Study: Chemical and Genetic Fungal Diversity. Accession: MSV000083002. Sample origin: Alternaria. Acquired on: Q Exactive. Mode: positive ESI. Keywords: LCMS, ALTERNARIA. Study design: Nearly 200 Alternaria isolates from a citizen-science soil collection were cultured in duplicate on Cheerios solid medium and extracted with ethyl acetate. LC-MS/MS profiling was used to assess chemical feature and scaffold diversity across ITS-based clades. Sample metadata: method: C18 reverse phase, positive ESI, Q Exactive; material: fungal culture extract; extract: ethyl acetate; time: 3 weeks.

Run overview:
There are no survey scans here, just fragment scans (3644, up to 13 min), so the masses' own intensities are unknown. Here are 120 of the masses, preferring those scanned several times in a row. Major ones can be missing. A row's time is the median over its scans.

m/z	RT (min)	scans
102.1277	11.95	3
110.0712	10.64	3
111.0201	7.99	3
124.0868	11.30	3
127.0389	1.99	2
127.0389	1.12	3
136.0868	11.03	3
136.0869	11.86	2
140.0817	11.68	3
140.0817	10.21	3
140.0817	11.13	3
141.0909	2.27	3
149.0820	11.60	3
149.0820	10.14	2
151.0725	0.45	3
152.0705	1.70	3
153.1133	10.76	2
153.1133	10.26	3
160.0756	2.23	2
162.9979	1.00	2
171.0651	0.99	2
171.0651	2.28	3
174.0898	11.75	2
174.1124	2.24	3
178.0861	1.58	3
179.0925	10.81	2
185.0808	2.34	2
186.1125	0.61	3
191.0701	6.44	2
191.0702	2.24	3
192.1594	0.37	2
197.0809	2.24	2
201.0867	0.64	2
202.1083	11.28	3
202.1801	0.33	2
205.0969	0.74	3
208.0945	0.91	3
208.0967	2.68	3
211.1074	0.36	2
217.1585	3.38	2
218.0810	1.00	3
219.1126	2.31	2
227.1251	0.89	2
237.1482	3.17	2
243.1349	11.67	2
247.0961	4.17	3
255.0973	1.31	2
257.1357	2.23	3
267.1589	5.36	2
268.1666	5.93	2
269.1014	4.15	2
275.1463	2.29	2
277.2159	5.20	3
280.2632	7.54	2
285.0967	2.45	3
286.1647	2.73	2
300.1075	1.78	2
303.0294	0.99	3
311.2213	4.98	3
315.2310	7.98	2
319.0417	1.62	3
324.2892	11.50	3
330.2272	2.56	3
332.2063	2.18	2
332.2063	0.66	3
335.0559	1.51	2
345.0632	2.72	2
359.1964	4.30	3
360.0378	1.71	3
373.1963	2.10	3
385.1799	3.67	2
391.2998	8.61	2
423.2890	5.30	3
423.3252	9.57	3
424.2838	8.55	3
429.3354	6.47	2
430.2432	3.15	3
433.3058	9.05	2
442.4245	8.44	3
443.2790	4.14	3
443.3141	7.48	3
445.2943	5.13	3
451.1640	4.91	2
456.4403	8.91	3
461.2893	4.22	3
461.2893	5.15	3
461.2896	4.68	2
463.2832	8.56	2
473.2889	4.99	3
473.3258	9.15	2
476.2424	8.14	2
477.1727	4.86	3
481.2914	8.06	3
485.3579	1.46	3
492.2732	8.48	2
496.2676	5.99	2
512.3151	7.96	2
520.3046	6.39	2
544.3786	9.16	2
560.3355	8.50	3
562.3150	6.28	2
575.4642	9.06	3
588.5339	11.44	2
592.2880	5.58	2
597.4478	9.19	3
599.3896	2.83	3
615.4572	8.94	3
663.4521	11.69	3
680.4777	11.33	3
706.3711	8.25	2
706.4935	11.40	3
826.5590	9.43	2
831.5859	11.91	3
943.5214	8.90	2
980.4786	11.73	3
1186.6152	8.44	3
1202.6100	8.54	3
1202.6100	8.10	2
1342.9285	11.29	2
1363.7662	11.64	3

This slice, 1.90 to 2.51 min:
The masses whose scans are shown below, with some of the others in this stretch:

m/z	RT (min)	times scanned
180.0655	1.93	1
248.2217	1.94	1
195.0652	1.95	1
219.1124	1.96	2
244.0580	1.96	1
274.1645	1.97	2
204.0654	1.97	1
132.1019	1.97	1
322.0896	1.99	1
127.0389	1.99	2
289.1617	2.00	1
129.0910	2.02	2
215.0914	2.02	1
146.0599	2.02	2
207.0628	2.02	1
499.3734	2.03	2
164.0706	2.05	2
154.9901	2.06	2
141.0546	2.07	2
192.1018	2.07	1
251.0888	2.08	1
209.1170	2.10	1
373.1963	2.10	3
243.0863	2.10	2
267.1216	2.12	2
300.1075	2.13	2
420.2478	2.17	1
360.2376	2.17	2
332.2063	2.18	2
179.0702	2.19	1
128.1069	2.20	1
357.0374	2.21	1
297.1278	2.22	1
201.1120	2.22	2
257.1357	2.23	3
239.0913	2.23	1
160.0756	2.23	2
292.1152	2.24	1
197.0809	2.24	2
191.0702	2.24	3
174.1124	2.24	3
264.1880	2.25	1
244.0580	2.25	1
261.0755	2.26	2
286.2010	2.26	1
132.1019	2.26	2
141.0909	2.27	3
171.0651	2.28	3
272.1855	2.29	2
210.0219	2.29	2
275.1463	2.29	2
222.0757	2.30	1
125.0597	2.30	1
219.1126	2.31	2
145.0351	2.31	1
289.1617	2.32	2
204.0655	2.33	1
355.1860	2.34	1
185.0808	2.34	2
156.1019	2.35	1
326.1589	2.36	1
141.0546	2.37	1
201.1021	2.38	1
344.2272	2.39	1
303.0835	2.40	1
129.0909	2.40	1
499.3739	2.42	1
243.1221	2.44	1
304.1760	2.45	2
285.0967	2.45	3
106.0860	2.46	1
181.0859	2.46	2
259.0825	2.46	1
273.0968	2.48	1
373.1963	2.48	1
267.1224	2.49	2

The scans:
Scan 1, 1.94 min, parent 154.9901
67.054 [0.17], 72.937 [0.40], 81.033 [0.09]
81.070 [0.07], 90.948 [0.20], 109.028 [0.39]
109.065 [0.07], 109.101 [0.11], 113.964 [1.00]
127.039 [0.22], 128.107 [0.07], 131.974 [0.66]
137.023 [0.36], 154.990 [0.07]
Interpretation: Reads as iron adduct ion (FeC4H7N2O+).

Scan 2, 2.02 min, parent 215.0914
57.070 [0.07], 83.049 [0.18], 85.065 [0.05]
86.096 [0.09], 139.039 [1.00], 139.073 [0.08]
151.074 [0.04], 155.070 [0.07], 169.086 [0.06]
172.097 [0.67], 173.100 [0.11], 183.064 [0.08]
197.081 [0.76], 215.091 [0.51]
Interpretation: Ion C10H15O5+, likely [M+H]+ of C10H14O5; structure open.
Candidates for C10H14O5 [M+H]+, with the chance of each:
  COc1cc(C(O)C(C)O)oc(=O)c1C (in silico), p=0.08
  COc1cc(=O)oc(C(O)C(C)O)c1C (in silico), p=0.03
  none of these, p=0.89
Peak assignments:
  57.070 = C4H9+
  83.049 = C5H7O+
  85.065 = C5H9O+
  139.039 = C7H7O3+ (C3H8O2 lost)
  151.074 = C9H11O2+ (CH2O2 + H2O lost)
  155.070 = C8H11O3+ (C2H4O2 lost)
  169.086 = C9H13O3+ (CH2O2 lost)
  183.064 = C9H11O4+ (CH4O lost)
  197.081 = C10H13O4+ (H2O lost)
  215.091 = precursor

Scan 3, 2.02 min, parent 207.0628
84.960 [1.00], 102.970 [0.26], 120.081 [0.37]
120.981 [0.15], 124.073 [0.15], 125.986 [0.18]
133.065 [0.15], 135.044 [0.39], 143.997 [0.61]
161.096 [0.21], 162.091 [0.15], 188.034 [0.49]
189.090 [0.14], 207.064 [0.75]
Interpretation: Not annotated.

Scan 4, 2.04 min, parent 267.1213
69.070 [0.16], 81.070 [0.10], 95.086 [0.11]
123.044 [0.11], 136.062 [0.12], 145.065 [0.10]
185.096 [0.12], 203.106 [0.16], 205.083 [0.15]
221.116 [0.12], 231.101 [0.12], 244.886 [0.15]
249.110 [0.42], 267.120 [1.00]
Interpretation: Precursor loses H2O to 249.110, 2 H2O to 231.101, CH2O2 to 221.116, CH2O2 + H2O to 203.106. Small ions: 136.062 C5H6N5+, 123.044 C7H7O2+, 95.086 C7H11+, 81.070 C6H9+, 69.070 C5H9+. Possible markers: 136.062 (protonated adenine).

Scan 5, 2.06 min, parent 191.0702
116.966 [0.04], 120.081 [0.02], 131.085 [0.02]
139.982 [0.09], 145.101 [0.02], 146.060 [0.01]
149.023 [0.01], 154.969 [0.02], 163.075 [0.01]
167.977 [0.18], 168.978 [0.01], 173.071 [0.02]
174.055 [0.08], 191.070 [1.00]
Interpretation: Reads as calcium adduct ion (CaC5H15N2O3+).

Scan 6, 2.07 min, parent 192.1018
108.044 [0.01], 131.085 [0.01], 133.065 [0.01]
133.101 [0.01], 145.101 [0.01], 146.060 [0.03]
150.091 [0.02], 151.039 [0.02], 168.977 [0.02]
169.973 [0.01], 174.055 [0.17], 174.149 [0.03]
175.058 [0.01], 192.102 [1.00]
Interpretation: Composition C11H14NO2+; not identified further. A better scan would help confirm this.

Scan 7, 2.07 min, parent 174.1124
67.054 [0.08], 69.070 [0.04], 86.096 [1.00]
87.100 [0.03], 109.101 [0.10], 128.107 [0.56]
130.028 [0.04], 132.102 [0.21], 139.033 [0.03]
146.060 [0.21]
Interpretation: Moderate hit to N-acetyl-l-leucine, CC(=O)NC(CC(C)C)C(=O)O; C8H15NO3 as [M+H]+. The formula is firmer than the structure. The spectrum does not separate it from N-Acetyl-D-allo-isoleucine (CCC(C)C(N=C(C)O)C(=O)O).
Peak assignments:
  86.096 = C5H12N+ (C3H4O3 lost)
  128.107 = C7H14NO+ (CH2O2 lost)
  132.102 = C6H14NO2+ (C2H2O lost)

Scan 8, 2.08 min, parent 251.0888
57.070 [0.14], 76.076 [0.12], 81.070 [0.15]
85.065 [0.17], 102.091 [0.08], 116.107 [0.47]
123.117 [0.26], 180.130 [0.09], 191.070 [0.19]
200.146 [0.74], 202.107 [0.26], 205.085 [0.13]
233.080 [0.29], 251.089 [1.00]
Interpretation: Composition C11H16NaO5+; not identified further. A better scan would help confirm this.

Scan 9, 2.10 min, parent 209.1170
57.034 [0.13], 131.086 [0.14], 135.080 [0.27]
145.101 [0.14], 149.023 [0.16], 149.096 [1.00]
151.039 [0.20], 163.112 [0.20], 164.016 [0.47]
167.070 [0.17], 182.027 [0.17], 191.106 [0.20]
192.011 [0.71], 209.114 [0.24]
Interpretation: Composition C12H17O3+; not identified further.
Candidates, with the chance of each:
  2-[4-oxo-5-[(Z)-pent-2-enyl]cyclopent-2-en-1-yl]acetic acid, CCC=CCC1C(=O)C=CC1CC(=O)O as [M+H]+, p=0.17
  12-hydroxyjasmonic acid, O=C(O)CC1CCC(=O)C1CC=CCCO as [M+H-H2O]+, p=0.03
  none of these, p=0.80
Peak assignments:
  57.034 = C3H5O+
  131.086 = C10H11+ (C2H6O3 lost)
  135.080 = C9H11O+ (C3H6O2 lost)
  145.101 = C11H13+ (CH2O2 + H2O lost)
  149.096 = C10H13O+ (C2H4O2 lost)
  151.039 = C8H7O3+ (C4H10 lost)
  163.112 = C11H15O+ (CH2O2 lost)
  167.070 = C9H11O3+ (C3H6 lost)
  191.106 = C12H15O2+ (H2O lost)

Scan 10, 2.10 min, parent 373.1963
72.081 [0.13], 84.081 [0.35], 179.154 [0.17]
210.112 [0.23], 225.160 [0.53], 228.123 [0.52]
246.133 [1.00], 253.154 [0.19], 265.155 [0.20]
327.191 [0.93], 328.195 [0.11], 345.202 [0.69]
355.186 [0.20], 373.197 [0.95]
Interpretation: Composition C17H29N2O7+; not identified further.
Peak assignments:
  72.081 = C4H10N+
  84.081 = C5H10N+
  179.154 = C11H19N2+
  210.112 = C11H16NO3+
  225.160 = C12H21N2O2+
  228.123 = C11H18NO4+
  246.133 = C11H20NO5+
  253.154 = C13H21N2O3+
  265.155 = C14H21N2O3+
  327.191 = C16H27N2O5+ (CH2O2 lost)
  345.202 = C16H29N2O6+ (CO lost)
  355.186 = C17H27N2O6+ (H2O lost)
  373.197 = precursor

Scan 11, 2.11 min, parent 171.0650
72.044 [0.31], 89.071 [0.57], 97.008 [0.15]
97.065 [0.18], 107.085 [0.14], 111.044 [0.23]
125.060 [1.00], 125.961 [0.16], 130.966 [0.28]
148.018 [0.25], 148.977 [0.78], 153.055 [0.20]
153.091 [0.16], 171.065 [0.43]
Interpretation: Ion C8H11O4+, likely [M+H]+ of C8H10O4; structure open.

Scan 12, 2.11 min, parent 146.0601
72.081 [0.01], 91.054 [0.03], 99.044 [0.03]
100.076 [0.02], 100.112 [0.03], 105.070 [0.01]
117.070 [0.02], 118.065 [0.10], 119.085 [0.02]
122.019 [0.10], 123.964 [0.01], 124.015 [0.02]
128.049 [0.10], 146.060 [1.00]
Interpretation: Ion formula probably C9H8NO+.

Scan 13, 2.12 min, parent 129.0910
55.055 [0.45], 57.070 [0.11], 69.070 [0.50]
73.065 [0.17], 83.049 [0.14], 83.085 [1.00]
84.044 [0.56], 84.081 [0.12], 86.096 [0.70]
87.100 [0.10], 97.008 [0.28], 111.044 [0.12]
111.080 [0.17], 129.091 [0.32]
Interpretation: Precursor loses H2O to 111.080, CH2O2 to 83.085, C2H6O to 83.049, C2H4O2 to 69.070. Small ions: 111.080 C7H11O+, 84.081 C5H10N+, 84.044 C4H6NO+, 83.085 C6H11+, 83.049 C5H7O+, 73.065 C4H9O+, 69.070 C5H9+, 57.070 C4H9+, 55.055 C4H7+. Possible markers: 84.044 (glutamate or glutamine fragment).

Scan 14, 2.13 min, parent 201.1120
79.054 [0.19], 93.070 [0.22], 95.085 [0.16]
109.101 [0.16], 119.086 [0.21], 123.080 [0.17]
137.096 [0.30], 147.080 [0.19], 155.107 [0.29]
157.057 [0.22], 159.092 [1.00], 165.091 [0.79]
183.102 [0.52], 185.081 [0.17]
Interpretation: Composition C10H17O4+; not identified further.
Peak assignments:
  79.054 = C6H7+
  93.070 = C7H9+
  95.085 = C7H11+
  109.101 = C8H13+ (C2H4O4 lost)
  119.086 = C9H11+
  123.080 = C8H11O+ (C2H6O3 lost)
  137.096 = C9H13O+ (CH2O2 + H2O lost)
  147.080 = C10H11O+ (3 H2O lost)
  155.107 = C9H15O2+ (CH2O2 lost)
  165.091 = C10H13O2+ (2 H2O lost)
  185.081 = C9H13O4+ (CH4 lost)

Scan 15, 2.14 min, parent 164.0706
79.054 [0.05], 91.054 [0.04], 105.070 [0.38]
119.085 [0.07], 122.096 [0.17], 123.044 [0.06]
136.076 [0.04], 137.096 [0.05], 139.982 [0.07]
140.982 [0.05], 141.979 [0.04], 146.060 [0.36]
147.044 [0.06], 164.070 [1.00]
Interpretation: Ion formula probably C9H10NO2+.
Peak assignments:
  79.054 = C6H7+ (C3H3NO2 lost)
  91.054 = C7H7+ (C2H3NO2 lost)
  105.070 = C8H9+ (CHNO2 lost)
  123.044 = C7H7O2+ (C2H3N lost)
  136.076 = C8H10NO+ (CO lost)
  146.060 = C9H8NO+ (H2O lost)
  147.044 = C9H7O2+ (NH3 lost)
  164.070 = precursor

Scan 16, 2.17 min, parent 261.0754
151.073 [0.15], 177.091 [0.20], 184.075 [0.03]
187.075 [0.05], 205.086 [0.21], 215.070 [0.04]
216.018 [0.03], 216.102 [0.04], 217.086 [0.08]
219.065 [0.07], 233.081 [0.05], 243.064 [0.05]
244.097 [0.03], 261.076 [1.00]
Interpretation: Composition C14H13O5+; not identified further.
Candidates for C14H12O5 [M+H]+, with the chance of each:
  COc1cc(O)c2c(=O)oc3c(c2c1)C(=O)CC3C, p=0.05
  1-deoxyrubralactone, COc1cc(O)c2c(=O)oc3c(c2c1)C(C)CC3=O, p=0.05
  6-hydroxy-2,3,8-trimethyl-4-oxochromene-5,7-dicarbaldehyde, Cc1oc2c(C)c(C=O)c(O)c(C=O)c2c(=O)c1C, p=0.04
  none of these, p=0.86
Peak assignments:
  177.091 = C11H13O2+ (C3O3 lost)
  187.075 = C12H11O2+ (C2H2O3 lost)
  205.086 = C12H13O3+ (C2O2 lost)
  215.070 = C13H11O3+ (CH2O2 lost)
  217.086 = C13H13O3+ (CO2 lost)
  219.065 = C12H11O4+ (C2H2O lost)
  233.081 = C13H13O4+ (CO lost)
  243.064 = C14H11O4+ (H2O lost)
  261.076 = precursor

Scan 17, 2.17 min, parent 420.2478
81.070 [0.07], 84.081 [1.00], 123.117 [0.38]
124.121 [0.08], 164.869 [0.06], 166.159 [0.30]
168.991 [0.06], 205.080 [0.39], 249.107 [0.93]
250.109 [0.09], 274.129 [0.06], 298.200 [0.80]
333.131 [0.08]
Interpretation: Small ions: 166.159 C11H20N+, 123.117 C9H15+, 84.081 C5H10N+, 81.070 C6H9+. Possible markers: 84.081 (lysine or pipecolate immonium).

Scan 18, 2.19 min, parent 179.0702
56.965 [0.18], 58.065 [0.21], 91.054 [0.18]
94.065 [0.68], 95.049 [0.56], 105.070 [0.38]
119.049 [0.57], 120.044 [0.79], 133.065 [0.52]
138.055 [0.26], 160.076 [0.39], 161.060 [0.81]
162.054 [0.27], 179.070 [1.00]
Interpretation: Ion C10H11O3+, likely [M+H]+ of C10H10O3; structure open.
Peak assignments:
  91.054 = C7H7+ (C3H4O3 lost)
  95.049 = C6H7O+ (C4H4O2 lost)
  105.070 = C8H9+ (C2H2O3 lost)
  119.049 = C8H7O+ (C2H4O2 lost)
  133.065 = C9H9O+ (CH2O2 lost)
  161.060 = C10H9O2+ (H2O lost)
  179.070 = precursor

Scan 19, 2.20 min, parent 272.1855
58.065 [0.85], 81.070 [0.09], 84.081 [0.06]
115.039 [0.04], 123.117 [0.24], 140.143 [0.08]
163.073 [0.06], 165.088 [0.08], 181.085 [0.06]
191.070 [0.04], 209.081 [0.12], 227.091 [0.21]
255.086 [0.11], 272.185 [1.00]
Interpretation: Ion C14H26NO4+, likely [M+H]+ of C14H25NO4; structure open.
Candidates for C14H25NO4 [M+H]+, with the chance of each:
  COC(=O)CCC(=O)OC1CC(C)(C)NC(C)(C)C1, p=0.11
  CC1(C)CC(OC(=O)CCCC(=O)O)CC(C)(C)N1, p=0.11
  none of these, p=0.78
Peak assignments:
  58.065 = C3H8N+
  81.070 = C6H9+
  84.081 = C5H10N+
  115.039 = C5H7O3+
  123.117 = C9H15+
  140.143 = C9H18N+
  272.185 = precursor

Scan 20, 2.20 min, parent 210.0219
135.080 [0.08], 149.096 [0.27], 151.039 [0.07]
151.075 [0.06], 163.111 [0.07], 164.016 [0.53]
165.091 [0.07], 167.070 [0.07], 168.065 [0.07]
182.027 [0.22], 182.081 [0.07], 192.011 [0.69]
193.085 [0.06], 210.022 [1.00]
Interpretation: Ion C9H8NO3S+, likely [M+H]+ of C9H7NO3S; structure open.
Peak assignments:
  151.039 = C8H7O3+ (CHNS lost)
  164.016 = C8H6NOS+ (CH2O2 lost)
  182.027 = C8H8NO2S+ (CO lost)
  192.011 = C9H6NO2S+ (H2O lost)
  210.022 = precursor

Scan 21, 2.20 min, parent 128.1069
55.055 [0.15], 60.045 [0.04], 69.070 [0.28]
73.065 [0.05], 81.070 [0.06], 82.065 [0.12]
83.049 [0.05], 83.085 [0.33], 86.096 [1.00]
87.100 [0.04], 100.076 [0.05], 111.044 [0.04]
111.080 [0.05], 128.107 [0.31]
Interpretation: Composition C7H14NO+; not identified further.
Candidates, with the chance of each:
  3-Amino-5-methylhexanoic acid, CC(C)CC(N)CC(=O)O as [M+H-H2O]+, p=0.24
  4-butylazetidin-2-one, CCCCC1CC(=O)N1 as [M+H]+, p=0.05
  3-Amino-4-methylhexanoic acid, CCC(C)C(N)CC(=O)O as [M+H-H2O]+, p=0.04
  4-(2-methylpropyl)azetidin-2-one, CC(C)CC1CC(=O)N1 as [M+H]+, p=0.03
  none of these, p=0.64
Peak assignments:
  55.055 = C4H7+ (C3H7NO lost)
  69.070 = C5H9+ (C2H5NO lost)
  73.065 = C4H9O+ (C3H5N lost)
  81.070 = C6H9+ (CH5NO lost)
  82.065 = C5H8N+ (C2H6O lost)
  83.049 = C5H7O+ (C2H7N lost)
  83.085 = C6H11+ (CH3NO lost)
  86.096 = C5H12N+ (C2H2O lost)
  100.076 = C5H10NO+ (C2H4 lost)
  111.080 = C7H11O+ (NH3 lost)
  128.107 = precursor

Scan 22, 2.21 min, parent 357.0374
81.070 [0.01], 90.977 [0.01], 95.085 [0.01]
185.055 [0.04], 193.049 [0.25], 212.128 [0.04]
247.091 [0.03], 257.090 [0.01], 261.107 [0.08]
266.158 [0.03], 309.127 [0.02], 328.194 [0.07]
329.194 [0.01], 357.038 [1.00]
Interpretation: Ion C13H16Cl2N2NaO4+, likely [M+Na]+ of C13H16Cl2N2O4; structure open. Another ion of the same compound would help confirm this.
Peak assignments:
  81.070 = C6H9+
  95.085 = C7H11+
  185.055 = C7H9N2O4+
  257.090 = C12H14N2NaO3+ (CH2Cl2O lost)
  357.038 = precursor

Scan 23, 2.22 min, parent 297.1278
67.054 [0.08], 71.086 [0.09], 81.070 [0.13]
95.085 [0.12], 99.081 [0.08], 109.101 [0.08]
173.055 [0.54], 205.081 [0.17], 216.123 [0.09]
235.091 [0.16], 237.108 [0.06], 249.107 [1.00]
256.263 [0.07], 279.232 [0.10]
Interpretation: Ion formula probably C9H18N6NaO4+.
Candidates for C9H18N6O4 [M+Na]+, with the chance of each:
  COCNc1nc(NCOC)nc(N(CO)CO)n1, p=0.08
  COCN(COC)c1nc(N)nc(N(CO)CO)n1, p=0.07
  COCN(CO)c1nc(N)nc(N(CO)COC)n1 (in silico), p=0.07
  none of these, p=0.78
Peak assignments:
  67.054 = C5H7+
  71.086 = C5H11+
  205.081 = C6H10N6NaO+ (C3H8O3 lost)
  235.091 = C7H12N6NaO2+ (C2H6O2 lost)
  237.108 = C7H14N6NaO2+ (C2H4O2 lost)
  249.107 = C8H14N6NaO2+ (CH4O2 lost)

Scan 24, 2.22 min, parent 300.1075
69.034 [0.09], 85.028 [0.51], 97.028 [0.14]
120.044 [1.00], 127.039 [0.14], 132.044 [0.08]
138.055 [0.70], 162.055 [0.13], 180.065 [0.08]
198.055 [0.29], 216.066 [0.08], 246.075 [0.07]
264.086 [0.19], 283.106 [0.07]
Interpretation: Ion C13H18NO7+, likely [M+H]+ of C13H17NO7; structure open.
Candidates for C13H17NO7 [M+H]+, with the chance of each:
  O=C(O)c1ccccc1NC1OC(CO)C(O)C(O)C1O, p=0.36
  anthraniloyl-O-glucose, Nc1ccccc1C(=O)OC1OC(CO)C(O)C(O)C1O, p=0.05
  none of these, p=0.59
Peak assignments:
  69.034 = C4H5O+
  85.028 = C4H5O2+
  97.028 = C5H5O2+
  120.044 = C7H6NO+
  127.039 = C6H7O3+
  132.044 = C8H6NO+
  138.055 = C7H8NO2+
  162.055 = C9H8NO2+
  180.065 = C9H10NO3+
  198.055 = C12H8NO2+
  216.066 = C12H10NO3+
  246.075 = C13H12NO4+ (3 H2O lost)
  264.086 = C13H14NO5+ (2 H2O lost)

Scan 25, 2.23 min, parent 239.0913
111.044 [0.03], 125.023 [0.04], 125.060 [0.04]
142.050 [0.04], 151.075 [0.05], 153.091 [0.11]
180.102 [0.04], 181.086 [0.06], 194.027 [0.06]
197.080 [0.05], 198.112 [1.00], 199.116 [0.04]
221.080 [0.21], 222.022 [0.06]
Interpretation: Ion C12H15O5+, likely [M+H]+ of C12H14O5; structure open. Some main peaks are unassigned, so the spectrum may be mixed.

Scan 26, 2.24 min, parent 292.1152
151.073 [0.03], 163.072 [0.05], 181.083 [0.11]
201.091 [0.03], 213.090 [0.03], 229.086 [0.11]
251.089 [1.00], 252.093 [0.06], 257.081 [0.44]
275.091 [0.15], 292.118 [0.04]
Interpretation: Ion formula probably C13H19NNaO5+. Another ion of the same compound would help confirm this.
Peak assignments:
  163.072 = C8H12NaO2+
  181.083 = C8H14NaO3+
  251.089 = C11H16NaO5+ (C2H3N lost)
  292.118 = precursor

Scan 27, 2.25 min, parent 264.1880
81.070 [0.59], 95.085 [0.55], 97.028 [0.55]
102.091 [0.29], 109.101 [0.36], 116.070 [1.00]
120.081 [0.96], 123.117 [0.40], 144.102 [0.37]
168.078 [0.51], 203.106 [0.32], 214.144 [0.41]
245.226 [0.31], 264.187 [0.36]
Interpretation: No confident match or formula.

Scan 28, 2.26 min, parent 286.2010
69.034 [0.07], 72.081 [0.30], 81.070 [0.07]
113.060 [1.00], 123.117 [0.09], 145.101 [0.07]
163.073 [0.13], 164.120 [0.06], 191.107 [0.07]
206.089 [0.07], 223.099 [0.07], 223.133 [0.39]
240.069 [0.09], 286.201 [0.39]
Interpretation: Composition C15H28NO4+; not identified further.
Peak assignments:
  69.034 = C4H5O+
  72.081 = C4H10N+
  81.070 = C6H9+
  113.060 = C6H9O2+
  123.117 = C9H15+
  145.101 = C11H13+
  191.107 = C12H15O2+
  223.133 = C13H19O3+
  286.201 = precursor

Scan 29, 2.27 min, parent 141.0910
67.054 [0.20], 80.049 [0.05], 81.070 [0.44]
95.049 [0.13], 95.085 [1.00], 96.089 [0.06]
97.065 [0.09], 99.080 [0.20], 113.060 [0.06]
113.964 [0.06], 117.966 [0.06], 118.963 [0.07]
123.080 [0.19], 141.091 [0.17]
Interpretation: Composition C8H13O2+; not identified further.
Peak assignments:
  67.054 = C5H7+ (C3H6O2 lost)
  81.070 = C6H9+ (C2H4O2 lost)
  95.049 = C6H7O+ (C2H6O lost)
  95.085 = C7H11+ (CH2O2 lost)
  97.065 = C6H9O+ (C2H4O lost)
  99.080 = C6H11O+ (C2H2O lost)
  113.060 = C6H9O2+ (C2H4 lost)
  123.080 = C8H11O+ (H2O lost)
  141.091 = precursor

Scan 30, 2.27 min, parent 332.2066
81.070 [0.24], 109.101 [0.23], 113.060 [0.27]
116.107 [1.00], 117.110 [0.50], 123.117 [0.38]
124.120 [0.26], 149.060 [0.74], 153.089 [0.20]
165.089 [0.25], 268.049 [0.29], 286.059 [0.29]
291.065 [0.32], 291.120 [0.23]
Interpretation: Ion formula probably C16H30NO6+.
Peak assignments:
  81.070 = C6H9+
  109.101 = C8H13+
  113.060 = C6H9O2+
  123.117 = C9H15+
  149.060 = C9H9O2+

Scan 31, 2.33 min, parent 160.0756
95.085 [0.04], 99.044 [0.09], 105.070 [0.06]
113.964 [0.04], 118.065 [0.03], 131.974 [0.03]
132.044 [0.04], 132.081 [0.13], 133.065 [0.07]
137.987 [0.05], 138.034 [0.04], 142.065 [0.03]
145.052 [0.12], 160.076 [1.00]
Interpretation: Composition C10H10NO+; not identified further.
Candidates for C10H9NO [M+H]+, with the chance of each:
  1-methyl-2-quinolinone, Cn1c(=O)ccc2ccccc21, p=0.07
  7-methyl-8aH-isoquinolin-1-one, CC1=CC2C(=O)N=CC=C2C=C1, p=0.06
  CC=C1C=Cc2[nH]ccc(=O)c21 (in silico), p=0.03
  none of these, p=0.84
Peak assignments:
  105.070 = C8H9+ (C2HNO lost)
  118.065 = C8H8N+ (C2H2O lost)
  132.044 = C8H6NO+ (C2H4 lost)
  132.081 = C9H10N+ (CO lost)
  133.065 = C9H9O+ (HCN lost)
  142.065 = C10H8N+ (H2O lost)
  145.052 = C9H7NO+•
  160.076 = precursor

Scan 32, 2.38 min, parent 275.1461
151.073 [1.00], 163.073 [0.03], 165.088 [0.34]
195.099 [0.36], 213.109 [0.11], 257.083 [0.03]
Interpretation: Ion formula probably C9H19N6O4+. Another ion of the same compound would help confirm this.
Peak assignments:
  165.088 = C6H9N6+
  195.099 = C7H11N6O+
  213.109 = C7H13N6O2+ (C2H6O2 lost)

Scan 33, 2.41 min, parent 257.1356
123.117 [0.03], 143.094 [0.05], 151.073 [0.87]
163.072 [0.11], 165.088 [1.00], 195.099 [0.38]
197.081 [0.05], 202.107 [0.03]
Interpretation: Ion formula probably C9H17N6O3+.
Candidates for C9H16N6O3 [M+H]+, with the chance of each:
  COCNc1nc(NCC=O)nc(NCOC)n1, p=0.11
  N-[4,6-bis(methoxymethylamino)-1,3,5-triazin-2-yl]acetamide, COCNc1nc(NCOC)nc(NC(C)=O)n1, p=0.05
  none of these, p=0.84
Peak assignments:
  163.072 = C6H7N6+
  165.088 = C6H9N6+ (C3H8O3 lost)
  195.099 = C7H11N6O+ (C2H6O2 lost)

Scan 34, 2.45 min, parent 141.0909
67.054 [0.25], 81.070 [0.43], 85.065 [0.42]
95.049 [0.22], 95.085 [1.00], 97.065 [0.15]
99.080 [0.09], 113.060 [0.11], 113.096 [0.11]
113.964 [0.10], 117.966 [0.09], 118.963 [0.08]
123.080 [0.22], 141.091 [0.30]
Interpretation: Ion C8H13O2+, likely [M+H]+ of C8H12O2; structure open.
Peak assignments:
  67.054 = C5H7+ (C3H6O2 lost)
  81.070 = C6H9+ (C2H4O2 lost)
  85.065 = C5H9O+ (C3H4O lost)
  95.049 = C6H7O+ (C2H6O lost)
  95.085 = C7H11+ (CH2O2 lost)
  97.065 = C6H9O+ (C2H4O lost)
  99.080 = C6H11O+ (C2H2O lost)
  113.060 = C6H9O2+ (C2H4 lost)
  113.096 = C7H13O+ (CO lost)
  123.080 = C8H11O+ (H2O lost)
  141.091 = precursor

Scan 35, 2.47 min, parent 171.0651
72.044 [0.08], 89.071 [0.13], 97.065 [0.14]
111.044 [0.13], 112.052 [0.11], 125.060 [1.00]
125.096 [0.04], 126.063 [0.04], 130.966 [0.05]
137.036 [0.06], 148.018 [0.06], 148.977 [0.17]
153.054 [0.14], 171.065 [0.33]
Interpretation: Ion C8H11O4+, likely [M+H]+ of C8H10O4; structure open.
Candidates for C8H10O4 [M+H]+, with the chance of each:
  Penicillic acid, C=C(C)C(=O)C(=CC(=O)O)OC, p=0.15
  5-hydroxy-4-methoxy-5-prop-1-en-2-ylfuran-2-one, C=C(C)C1(O)OC(=O)C=C1OC, p=0.06
  none of these, p=0.79
Peak assignments:
  97.065 = C6H9O+ (C2H2O3 lost)
  111.044 = C6H7O2+ (C2H4O2 lost)
  125.060 = C7H9O2+ (CH2O2 lost)
  153.054 = C8H9O3+ (H2O lost)
  171.065 = precursor

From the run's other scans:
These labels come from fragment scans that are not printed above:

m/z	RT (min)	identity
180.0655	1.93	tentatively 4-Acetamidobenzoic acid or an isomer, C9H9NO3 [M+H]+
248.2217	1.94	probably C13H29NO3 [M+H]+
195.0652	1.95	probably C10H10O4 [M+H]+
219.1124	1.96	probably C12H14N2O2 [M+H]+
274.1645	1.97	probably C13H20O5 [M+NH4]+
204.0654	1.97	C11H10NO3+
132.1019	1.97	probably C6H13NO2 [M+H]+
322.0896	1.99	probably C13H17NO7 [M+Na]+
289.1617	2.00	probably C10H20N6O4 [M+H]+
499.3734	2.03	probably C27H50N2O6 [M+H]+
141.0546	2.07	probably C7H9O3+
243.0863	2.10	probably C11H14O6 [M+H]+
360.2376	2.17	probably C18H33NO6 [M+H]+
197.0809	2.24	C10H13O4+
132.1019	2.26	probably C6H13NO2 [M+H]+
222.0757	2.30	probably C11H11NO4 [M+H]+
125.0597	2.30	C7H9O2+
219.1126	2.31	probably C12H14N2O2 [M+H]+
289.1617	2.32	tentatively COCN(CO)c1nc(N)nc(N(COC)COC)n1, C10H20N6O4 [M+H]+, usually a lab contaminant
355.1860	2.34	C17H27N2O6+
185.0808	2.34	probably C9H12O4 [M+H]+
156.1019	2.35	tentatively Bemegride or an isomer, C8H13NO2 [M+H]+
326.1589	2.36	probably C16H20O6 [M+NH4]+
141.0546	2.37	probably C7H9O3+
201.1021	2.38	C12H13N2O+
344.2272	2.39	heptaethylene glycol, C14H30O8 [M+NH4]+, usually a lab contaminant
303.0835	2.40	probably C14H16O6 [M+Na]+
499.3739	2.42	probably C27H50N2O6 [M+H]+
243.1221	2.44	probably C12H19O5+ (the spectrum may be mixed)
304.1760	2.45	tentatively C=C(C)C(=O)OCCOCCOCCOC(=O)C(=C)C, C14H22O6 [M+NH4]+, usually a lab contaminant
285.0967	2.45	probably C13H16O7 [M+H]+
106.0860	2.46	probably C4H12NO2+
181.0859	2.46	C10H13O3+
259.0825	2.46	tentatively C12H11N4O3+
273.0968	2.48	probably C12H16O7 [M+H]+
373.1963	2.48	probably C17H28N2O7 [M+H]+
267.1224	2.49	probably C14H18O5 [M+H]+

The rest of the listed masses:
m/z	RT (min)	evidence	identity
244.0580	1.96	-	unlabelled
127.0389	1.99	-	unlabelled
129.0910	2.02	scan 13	unlabelled
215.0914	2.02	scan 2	probably C10H14O5 [M+H]+
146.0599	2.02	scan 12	tentatively C9H8NO+
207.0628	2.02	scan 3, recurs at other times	unlabelled (perhaps background, or a peak's tail)
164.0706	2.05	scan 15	tentatively C9H10NO2+
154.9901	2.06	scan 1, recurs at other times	probably an iron adduct ion (perhaps background, or a peak's tail)
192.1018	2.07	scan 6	probably C11H14NO2+
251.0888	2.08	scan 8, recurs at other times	probably C11H16NaO5+ (perhaps background, or a peak's tail)
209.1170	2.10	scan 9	C12H17O3+
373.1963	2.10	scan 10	C17H29N2O7+
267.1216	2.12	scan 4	unlabelled
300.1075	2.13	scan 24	probably C13H17NO7 [M+H]+
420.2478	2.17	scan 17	unlabelled
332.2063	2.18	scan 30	tentatively C16H30NO6+
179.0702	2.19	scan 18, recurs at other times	probably C10H10O3 [M+H]+ (perhaps background, or a peak's tail)
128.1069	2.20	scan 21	C7H14NO+
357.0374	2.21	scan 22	probably C13H16Cl2N2O4 [M+Na]+
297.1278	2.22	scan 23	tentatively C9H18N6NaO4+
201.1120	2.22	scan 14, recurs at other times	C10H17O4+ (perhaps background, or a peak's tail)
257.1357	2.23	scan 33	tentatively C9H17N6O3+
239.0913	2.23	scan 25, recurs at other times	probably C12H14O5 [M+H]+ (the spectrum may be mixed) (perhaps background, or a peak's tail)
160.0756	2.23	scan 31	C10H10NO+
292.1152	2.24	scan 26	tentatively C13H19NNaO5+
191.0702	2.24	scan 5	probably a calcium adduct ion
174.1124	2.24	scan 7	tentatively N-acetyl-l-leucine or an isomer, C8H15NO3 [M+H]+
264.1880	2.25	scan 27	unlabelled
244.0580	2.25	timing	probably [M+Na]+ of the molecule that gives 222.0757 (C11H11NO4)
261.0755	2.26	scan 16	C14H13O5+
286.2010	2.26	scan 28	C15H28NO4+
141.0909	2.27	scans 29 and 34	probably C8H12O2 [M+H]+
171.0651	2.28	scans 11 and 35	probably C8H10O4 [M+H]+
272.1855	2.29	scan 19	probably C14H25NO4 [M+H]+
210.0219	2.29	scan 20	probably C9H7NO3S [M+H]+
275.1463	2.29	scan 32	tentatively C9H19N6O4+
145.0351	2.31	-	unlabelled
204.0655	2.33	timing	probably [M+H-H2O]+ of the molecule that gives 222.0757 (C11H11NO4)
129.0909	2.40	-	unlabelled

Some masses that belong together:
- At 2.30 min, 3 masses probably come from one molecule, C11H11NO4: 222.0757 [M+H]+, 244.0580 [M+Na]+ and 204.0655 [M+H-H2O]+.